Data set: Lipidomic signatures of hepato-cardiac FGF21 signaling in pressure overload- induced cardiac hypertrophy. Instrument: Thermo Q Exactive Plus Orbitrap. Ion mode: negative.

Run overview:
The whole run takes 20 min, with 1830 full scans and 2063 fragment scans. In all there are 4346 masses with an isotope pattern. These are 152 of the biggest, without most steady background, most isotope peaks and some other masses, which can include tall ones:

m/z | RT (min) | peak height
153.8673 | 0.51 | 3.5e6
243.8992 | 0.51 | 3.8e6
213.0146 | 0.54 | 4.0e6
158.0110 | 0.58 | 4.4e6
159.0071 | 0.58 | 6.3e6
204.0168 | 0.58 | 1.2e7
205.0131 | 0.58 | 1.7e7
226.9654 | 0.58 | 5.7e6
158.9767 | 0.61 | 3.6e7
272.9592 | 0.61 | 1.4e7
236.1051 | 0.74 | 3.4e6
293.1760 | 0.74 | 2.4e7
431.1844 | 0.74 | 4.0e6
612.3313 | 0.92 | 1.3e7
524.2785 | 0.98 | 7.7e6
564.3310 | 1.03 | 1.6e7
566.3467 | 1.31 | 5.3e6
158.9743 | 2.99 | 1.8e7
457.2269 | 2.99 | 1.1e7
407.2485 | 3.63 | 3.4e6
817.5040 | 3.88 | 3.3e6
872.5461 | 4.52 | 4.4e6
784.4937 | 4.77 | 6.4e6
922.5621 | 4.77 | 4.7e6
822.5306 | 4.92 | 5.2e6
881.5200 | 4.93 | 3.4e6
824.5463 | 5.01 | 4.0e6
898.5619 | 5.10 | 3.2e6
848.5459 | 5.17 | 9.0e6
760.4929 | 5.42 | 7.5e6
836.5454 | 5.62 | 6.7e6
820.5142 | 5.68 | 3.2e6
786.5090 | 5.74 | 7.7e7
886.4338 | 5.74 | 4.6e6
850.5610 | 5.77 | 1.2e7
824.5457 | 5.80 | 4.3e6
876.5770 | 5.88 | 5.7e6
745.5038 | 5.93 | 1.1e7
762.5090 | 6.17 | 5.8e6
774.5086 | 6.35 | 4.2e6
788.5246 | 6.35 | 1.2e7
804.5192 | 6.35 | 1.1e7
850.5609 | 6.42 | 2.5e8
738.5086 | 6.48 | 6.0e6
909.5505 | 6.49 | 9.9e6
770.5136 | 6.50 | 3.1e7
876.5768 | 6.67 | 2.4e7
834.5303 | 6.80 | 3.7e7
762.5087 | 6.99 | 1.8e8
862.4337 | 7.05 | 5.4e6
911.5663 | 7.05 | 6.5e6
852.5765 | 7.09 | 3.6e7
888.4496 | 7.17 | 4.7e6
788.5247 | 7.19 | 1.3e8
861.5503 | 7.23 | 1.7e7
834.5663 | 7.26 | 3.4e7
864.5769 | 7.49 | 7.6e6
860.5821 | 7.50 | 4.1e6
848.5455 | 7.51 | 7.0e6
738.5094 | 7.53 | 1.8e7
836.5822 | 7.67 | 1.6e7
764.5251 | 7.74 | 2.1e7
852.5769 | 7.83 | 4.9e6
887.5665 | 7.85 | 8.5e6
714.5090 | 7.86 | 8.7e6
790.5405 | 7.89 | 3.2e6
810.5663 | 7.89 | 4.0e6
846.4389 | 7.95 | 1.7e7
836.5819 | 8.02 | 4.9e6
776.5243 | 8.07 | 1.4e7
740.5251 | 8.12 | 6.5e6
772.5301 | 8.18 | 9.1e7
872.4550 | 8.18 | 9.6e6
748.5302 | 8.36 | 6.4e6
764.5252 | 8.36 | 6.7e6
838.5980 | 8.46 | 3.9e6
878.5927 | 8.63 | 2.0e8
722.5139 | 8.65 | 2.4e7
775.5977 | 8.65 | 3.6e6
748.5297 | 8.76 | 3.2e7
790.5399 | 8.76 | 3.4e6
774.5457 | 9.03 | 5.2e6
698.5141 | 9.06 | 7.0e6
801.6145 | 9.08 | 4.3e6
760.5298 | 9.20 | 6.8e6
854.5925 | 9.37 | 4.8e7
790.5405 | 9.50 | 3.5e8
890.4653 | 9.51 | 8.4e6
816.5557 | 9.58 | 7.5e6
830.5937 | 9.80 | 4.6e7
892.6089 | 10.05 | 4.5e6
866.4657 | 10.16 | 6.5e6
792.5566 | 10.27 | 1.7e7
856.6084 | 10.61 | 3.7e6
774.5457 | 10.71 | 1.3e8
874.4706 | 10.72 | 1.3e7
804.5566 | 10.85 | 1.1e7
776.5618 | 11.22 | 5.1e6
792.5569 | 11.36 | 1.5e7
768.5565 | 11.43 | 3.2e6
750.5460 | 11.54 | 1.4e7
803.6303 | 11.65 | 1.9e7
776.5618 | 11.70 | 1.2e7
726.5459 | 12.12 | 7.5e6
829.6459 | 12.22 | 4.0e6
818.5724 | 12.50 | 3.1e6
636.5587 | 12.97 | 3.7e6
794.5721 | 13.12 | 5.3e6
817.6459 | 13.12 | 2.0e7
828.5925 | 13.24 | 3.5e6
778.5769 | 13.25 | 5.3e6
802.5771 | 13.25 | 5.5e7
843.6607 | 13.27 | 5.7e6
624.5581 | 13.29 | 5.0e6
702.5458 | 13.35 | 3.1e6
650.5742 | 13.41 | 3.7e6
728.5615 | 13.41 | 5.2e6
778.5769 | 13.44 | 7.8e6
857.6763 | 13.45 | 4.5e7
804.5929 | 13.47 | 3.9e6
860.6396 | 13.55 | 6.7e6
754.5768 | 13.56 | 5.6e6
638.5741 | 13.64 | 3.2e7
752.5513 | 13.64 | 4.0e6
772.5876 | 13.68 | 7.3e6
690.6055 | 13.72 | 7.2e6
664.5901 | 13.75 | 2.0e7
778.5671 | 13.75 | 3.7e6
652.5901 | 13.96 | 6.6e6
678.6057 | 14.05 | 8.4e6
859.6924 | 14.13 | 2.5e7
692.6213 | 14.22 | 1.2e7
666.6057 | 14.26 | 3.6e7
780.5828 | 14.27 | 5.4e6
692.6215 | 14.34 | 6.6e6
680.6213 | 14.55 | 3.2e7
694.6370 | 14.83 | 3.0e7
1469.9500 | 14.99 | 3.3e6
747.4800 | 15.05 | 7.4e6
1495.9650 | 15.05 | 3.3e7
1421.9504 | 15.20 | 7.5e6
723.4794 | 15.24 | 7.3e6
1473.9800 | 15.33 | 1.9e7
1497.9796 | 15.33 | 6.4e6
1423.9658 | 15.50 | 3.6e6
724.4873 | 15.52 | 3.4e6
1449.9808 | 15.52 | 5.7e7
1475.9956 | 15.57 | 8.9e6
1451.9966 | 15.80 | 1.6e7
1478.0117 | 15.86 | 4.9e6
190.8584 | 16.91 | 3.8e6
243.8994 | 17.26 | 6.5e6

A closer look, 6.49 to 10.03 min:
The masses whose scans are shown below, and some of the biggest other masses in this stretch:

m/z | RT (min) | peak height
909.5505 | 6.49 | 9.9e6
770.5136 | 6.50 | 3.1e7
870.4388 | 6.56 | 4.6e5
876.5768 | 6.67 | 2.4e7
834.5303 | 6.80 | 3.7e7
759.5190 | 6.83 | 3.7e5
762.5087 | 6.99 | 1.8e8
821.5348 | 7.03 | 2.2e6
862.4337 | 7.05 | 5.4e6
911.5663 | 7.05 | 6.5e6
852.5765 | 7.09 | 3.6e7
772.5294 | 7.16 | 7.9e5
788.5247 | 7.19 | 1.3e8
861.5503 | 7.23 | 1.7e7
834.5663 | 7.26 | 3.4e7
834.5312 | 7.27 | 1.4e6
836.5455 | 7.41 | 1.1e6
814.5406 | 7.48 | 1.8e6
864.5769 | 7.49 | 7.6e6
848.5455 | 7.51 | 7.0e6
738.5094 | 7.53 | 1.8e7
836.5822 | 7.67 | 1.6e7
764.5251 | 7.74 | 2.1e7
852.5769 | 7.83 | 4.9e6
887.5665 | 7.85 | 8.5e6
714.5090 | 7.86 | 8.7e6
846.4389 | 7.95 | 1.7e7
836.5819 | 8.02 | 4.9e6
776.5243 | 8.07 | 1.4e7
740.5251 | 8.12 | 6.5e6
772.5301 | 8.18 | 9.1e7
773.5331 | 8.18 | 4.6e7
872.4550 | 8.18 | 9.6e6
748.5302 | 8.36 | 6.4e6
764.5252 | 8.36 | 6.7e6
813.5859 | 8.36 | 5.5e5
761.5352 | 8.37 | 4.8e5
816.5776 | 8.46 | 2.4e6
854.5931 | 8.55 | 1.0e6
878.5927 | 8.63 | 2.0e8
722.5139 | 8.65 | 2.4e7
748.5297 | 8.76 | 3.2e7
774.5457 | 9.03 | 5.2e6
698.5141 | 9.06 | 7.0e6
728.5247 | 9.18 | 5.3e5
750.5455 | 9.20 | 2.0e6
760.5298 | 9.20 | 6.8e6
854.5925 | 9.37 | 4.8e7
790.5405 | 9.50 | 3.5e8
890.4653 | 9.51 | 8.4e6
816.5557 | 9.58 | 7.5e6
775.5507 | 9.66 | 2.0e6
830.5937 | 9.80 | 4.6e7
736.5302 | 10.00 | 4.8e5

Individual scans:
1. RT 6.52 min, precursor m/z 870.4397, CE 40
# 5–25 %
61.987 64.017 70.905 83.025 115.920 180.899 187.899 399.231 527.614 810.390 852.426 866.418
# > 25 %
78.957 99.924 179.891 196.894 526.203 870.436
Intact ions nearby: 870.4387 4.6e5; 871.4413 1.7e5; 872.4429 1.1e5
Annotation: Precursor loses H2O to 852.426. No formula scored well. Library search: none.

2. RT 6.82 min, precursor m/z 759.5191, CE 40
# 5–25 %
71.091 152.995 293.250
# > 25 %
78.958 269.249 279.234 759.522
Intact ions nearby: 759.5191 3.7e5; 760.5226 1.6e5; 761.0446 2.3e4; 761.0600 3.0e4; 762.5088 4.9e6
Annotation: Fragments are those of a phosphatidylglycerol (or its isomer BMP). Mass fits PG 17:0_18:2, C41H77O10P, as [M-H]-. Chain lengths come from the fragments; sn-positions and double-bond positions are open.
Peak formulas, by exact mass:
152.995 C3H6O5P-
269.249 C17H33O2-
279.234 C18H31O2-
759.522 C41H76O10P- precursor

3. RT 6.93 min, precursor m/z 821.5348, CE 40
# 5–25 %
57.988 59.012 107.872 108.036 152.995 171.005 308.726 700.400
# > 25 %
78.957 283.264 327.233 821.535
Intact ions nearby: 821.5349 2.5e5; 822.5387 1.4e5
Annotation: Lipid: PG 18:0_22:6 (C46H79O10P, [M-H]-).
Peak formulas, by exact mass:
171.005 C3H8O6P-
283.264 C18H35O2-
327.233 C22H31O2-
821.535 C46H78O10P- precursor

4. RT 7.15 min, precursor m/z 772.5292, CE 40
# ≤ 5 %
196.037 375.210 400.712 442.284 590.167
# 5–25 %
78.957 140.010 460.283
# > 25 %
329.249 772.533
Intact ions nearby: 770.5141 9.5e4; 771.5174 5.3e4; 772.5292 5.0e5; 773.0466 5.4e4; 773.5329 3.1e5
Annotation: C45H75NO7P-; most likely C45H76NO7P as [M-H]-. No structure assigned. Confidence 0.99. Likely class: Glycerophospholipids.
Peak formulas, by exact mass:
329.249 C22H33O2-
375.210 C22H32O3P-
460.283 C23H43NO6P-
772.533 C45H75NO7P- precursor

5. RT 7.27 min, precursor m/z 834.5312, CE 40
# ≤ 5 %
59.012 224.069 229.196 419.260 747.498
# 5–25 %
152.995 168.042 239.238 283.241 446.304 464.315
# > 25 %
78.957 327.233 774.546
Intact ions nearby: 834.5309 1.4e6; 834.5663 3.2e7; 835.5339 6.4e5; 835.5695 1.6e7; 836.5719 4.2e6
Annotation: Composition C46H77NO10P-; not identified further. Confidence 0.95.
Peak formulas, by exact mass:
152.995 C3H6O5P-
224.069 C7H15NO5P-
239.238 C16H31O-
327.233 C22H31O2-
446.304 C23H45NO5P-
747.498 C43H72O8P-

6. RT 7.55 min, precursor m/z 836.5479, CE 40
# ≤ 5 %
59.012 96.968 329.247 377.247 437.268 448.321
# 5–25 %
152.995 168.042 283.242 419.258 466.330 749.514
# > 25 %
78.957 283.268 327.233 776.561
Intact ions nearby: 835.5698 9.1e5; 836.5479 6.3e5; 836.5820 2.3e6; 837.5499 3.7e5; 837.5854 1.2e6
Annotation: C46H79NO10P-; most likely C46H80NO10P as [M-H]-. No structure assigned. Confidence 0.93. Likely class: Glycerophospholipids.
Peak formulas, by exact mass:
152.995 C3H6O5P-
168.042 C4H11NO4P-
327.233 C22H31O2-
329.247 C22H33O2-
377.247 C19H38O5P-
419.258 C28H35O3-
466.330 C23H49NO6P-

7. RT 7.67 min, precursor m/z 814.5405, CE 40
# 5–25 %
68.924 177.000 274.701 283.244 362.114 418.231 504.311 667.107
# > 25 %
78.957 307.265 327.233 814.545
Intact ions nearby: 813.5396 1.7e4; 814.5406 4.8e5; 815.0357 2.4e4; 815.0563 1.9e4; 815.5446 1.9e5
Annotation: C47H77NO8P-; most likely C47H78NO8P as [M-H]-. No structure assigned. Confidence 0.98.
Peak formulas, by exact mass:
283.244 C21H31-
307.265 C20H35O2-
327.233 C22H31O2-
504.311 C32H42NO4-
814.545 C47H77NO8P- precursor

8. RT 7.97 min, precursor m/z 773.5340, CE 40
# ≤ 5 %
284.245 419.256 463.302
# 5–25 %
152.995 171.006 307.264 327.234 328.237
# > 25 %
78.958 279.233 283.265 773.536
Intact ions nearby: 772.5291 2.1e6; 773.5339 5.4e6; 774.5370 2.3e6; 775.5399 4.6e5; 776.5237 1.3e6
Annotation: PG 18:0_18:2, C42H79O10P, [M-H]-; phosphatidylglycerol (or its isomer BMP) by its class-specific fragments.
Peak formulas, by exact mass:
152.995 C3H6O5P-
171.006 C3H8O6P-
279.233 C18H31O2-
307.264 C20H35O2-
327.234 C22H31O2-
773.536 C42H78O10P- precursor

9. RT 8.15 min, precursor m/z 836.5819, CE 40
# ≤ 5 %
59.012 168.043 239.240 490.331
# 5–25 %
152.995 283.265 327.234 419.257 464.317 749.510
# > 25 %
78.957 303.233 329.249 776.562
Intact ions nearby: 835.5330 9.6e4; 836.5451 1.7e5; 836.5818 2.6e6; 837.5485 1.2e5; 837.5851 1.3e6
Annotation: C47H83NO9P-; most likely C46H82NO7P as [M+HCOO]-. No structure assigned. Confidence 0.97. Likely class: Glycerophospholipids.
Peak formulas, by exact mass:
152.995 C3H6O5P-
303.233 C20H31O2-
327.234 C22H31O2-
329.249 C22H33O2-
419.257 C21H40O6P-
749.510 C43H74O8P-
776.562 C45H79NO7P-

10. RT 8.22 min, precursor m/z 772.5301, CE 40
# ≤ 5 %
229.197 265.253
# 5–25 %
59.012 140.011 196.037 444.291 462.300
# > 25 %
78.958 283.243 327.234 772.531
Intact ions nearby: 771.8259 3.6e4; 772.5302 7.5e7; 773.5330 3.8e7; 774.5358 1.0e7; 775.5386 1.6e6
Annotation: Composition C45H75NO7P-; not identified further. Confidence 1.00.
Peak formulas, by exact mass:
140.011 C2H7NO4P-
196.037 C5H11NO5P-
229.197 C17H25-
283.243 C21H31-
327.234 C22H31O2-
772.531 C45H75NO7P- precursor

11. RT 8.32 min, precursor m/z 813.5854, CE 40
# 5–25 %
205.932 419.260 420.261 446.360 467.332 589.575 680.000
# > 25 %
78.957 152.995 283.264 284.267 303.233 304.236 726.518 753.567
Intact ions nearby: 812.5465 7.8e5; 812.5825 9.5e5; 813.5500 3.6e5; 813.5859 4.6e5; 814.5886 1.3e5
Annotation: Likely the lipid PC O-36:4 (C44H82NO7P, [M+HCOO]-). What was isolated is the M+1 isotope of that ion. Confidence 0.89.

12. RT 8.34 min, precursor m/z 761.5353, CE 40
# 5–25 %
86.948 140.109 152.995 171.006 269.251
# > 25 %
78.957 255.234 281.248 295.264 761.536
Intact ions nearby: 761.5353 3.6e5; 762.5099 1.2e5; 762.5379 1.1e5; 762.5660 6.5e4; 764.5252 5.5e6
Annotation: The fragments point to phosphatidylglycerol (or its isomer BMP): PG 16:0_19:1, C41H79O10P, [M-H]-.
Peak formulas, by exact mass:
152.995 C3H6O5P-
171.006 C3H8O6P-
281.248 C18H33O2-
295.264 C19H35O2-
761.536 C41H78O10P- precursor

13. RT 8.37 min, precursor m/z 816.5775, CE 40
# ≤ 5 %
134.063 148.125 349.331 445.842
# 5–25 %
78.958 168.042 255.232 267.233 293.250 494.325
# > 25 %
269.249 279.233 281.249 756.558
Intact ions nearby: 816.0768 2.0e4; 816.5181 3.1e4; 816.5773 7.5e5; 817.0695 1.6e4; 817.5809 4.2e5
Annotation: Level 3: PC 35:2 | C43H82NO8P | [M+HCOO]-.
Peak formulas, by exact mass:
255.232 C16H31O2-
267.233 C17H31O2-
269.249 C17H33O2-
279.233 C18H31O2-
281.249 C18H33O2-
494.325 C24H49NO7P-

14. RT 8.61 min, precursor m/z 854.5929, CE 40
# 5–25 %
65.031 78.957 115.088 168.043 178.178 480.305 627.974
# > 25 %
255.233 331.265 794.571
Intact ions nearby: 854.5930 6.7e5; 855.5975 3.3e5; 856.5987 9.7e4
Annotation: Level 3: PC 16:0_22:4 | C46H84NO8P | [M+HCOO]-.
Peak formulas, by exact mass:
168.043 C4H11NO4P-
255.233 C16H31O2-
331.265 C22H35O2-
794.571 C45H81NO8P-

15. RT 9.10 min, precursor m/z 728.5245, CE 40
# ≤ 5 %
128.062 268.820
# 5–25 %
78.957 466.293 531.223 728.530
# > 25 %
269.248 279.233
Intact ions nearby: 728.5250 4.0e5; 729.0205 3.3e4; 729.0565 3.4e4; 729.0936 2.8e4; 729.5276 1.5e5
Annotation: C40H75NO8P-; most likely C40H76NO8P as [M-H]-. No structure assigned. Confidence 0.98.
Peak formulas, by exact mass:
269.248 C17H33O2-
279.233 C18H31O2-
466.293 C22H45NO7P-
728.530 C40H75NO8P- precursor

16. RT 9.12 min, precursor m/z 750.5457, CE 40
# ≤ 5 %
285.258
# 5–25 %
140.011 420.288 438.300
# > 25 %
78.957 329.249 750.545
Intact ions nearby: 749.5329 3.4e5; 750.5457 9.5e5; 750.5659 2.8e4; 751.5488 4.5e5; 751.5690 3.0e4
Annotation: Lipid PE O-38:5 (C43H78NO7P, [M-H]-); chains and positions are not fixed. Confidence 0.96.
Peak formulas, by exact mass:
285.258 C21H33-
329.249 C22H33O2-
420.288 C21H43NO5P-
438.300 C21H45NO6P-
750.545 C43H77NO7P- precursor

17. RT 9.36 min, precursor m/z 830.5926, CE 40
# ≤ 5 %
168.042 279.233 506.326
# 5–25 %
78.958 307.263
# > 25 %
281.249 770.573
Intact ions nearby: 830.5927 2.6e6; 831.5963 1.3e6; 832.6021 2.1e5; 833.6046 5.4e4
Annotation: Level 3: PC 18:1_18:1 | C44H84NO8P | [M+HCOO]-.
Peak formulas, by exact mass:
281.249 C18H33O2-
307.263 C20H35O2-

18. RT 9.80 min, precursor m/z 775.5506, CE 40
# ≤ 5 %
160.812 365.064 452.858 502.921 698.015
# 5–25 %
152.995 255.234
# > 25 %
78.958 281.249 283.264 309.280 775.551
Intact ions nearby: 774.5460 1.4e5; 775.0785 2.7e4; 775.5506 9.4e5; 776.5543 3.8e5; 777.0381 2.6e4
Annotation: [M-H]- of PG 18:0_18:1, C42H81O10P (rule-based lipid annotation).
Peak formulas, by exact mass:
152.995 C3H6O5P-
281.249 C18H33O2-
283.264 C18H35O2-
309.280 C20H37O2-
775.551 C42H80O10P- precursor

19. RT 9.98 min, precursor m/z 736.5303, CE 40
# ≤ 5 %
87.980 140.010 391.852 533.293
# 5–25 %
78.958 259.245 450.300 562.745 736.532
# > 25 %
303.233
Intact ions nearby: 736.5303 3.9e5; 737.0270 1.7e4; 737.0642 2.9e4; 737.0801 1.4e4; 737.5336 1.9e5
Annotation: C42H75NO7P-; most likely C42H76NO7P as [M-H]-. No structure assigned. Confidence 0.98. Likely class: Glycerophospholipids.
Peak formulas, by exact mass:
303.233 C20H31O2-
450.300 C22H45NO6P-
736.532 C42H75NO7P- precursor

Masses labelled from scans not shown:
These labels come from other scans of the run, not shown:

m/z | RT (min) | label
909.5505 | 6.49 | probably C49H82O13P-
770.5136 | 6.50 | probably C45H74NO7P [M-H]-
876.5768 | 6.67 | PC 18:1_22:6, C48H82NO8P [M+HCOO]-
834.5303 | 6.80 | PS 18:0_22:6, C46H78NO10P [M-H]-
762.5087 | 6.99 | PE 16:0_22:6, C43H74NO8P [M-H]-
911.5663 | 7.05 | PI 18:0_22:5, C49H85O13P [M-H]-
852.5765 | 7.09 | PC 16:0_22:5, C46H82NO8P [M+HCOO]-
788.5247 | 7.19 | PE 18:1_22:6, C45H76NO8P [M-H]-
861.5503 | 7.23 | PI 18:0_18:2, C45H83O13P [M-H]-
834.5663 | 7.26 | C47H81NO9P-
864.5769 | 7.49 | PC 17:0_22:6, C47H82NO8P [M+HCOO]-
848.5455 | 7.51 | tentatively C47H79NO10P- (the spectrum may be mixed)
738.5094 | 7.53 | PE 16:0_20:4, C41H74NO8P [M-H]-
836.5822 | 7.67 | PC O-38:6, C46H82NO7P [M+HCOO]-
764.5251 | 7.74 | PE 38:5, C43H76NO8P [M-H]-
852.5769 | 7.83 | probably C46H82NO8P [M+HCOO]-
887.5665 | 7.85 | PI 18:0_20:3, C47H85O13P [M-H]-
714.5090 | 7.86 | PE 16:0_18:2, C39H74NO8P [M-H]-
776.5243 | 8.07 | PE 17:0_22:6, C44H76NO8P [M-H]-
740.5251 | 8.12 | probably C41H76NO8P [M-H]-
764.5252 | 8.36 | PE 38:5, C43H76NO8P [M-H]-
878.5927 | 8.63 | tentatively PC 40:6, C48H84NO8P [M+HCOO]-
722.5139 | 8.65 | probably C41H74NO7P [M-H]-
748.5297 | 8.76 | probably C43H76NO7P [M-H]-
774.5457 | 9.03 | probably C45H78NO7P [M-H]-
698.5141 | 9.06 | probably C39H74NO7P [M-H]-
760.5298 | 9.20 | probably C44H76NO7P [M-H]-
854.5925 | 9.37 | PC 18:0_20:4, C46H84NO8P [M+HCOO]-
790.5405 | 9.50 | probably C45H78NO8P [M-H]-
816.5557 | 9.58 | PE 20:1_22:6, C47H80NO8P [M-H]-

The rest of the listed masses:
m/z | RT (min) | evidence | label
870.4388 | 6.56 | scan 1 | not assigned
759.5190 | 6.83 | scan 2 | PG 17:0_18:2 or its isomer BMP, C41H77O10P [M-H]-
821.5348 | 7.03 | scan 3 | PG 18:0_22:6 or its isomer BMP, C46H79O10P [M-H]-
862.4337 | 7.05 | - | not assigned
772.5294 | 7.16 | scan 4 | probably C45H76NO7P [M-H]-
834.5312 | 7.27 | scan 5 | C46H77NO10P-
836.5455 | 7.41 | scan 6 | probably C46H80NO10P [M-H]-
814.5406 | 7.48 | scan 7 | probably C47H78NO8P [M-H]-
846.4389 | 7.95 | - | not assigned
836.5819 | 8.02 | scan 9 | probably C46H82NO7P [M+HCOO]-
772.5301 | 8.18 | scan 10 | C45H75NO7P-
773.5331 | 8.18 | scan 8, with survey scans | probably an isotope peak of 772.5301, and not the ion that its scan alone suggests
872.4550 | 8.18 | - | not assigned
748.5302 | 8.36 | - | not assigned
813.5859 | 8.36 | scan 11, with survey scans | probably an isotope peak of 812.5826
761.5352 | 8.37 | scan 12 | PG 16:0_19:1 or its isomer BMP, C41H79O10P [M-H]-
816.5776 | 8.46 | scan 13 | PC 35:2, C43H82NO8P [M+HCOO]-
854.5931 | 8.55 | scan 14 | PC 16:0_22:4, C46H84NO8P [M+HCOO]-
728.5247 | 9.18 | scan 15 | probably C40H76NO8P [M-H]-
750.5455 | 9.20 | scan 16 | PE O-38:5, C43H78NO7P [M-H]-
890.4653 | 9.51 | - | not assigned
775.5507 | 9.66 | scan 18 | PG 18:0_18:1 or its isomer BMP, C42H81O10P [M-H]-
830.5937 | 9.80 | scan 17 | PC 18:1_18:1, C44H84NO8P [M+HCOO]-
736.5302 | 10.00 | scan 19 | probably C42H76NO7P [M-H]-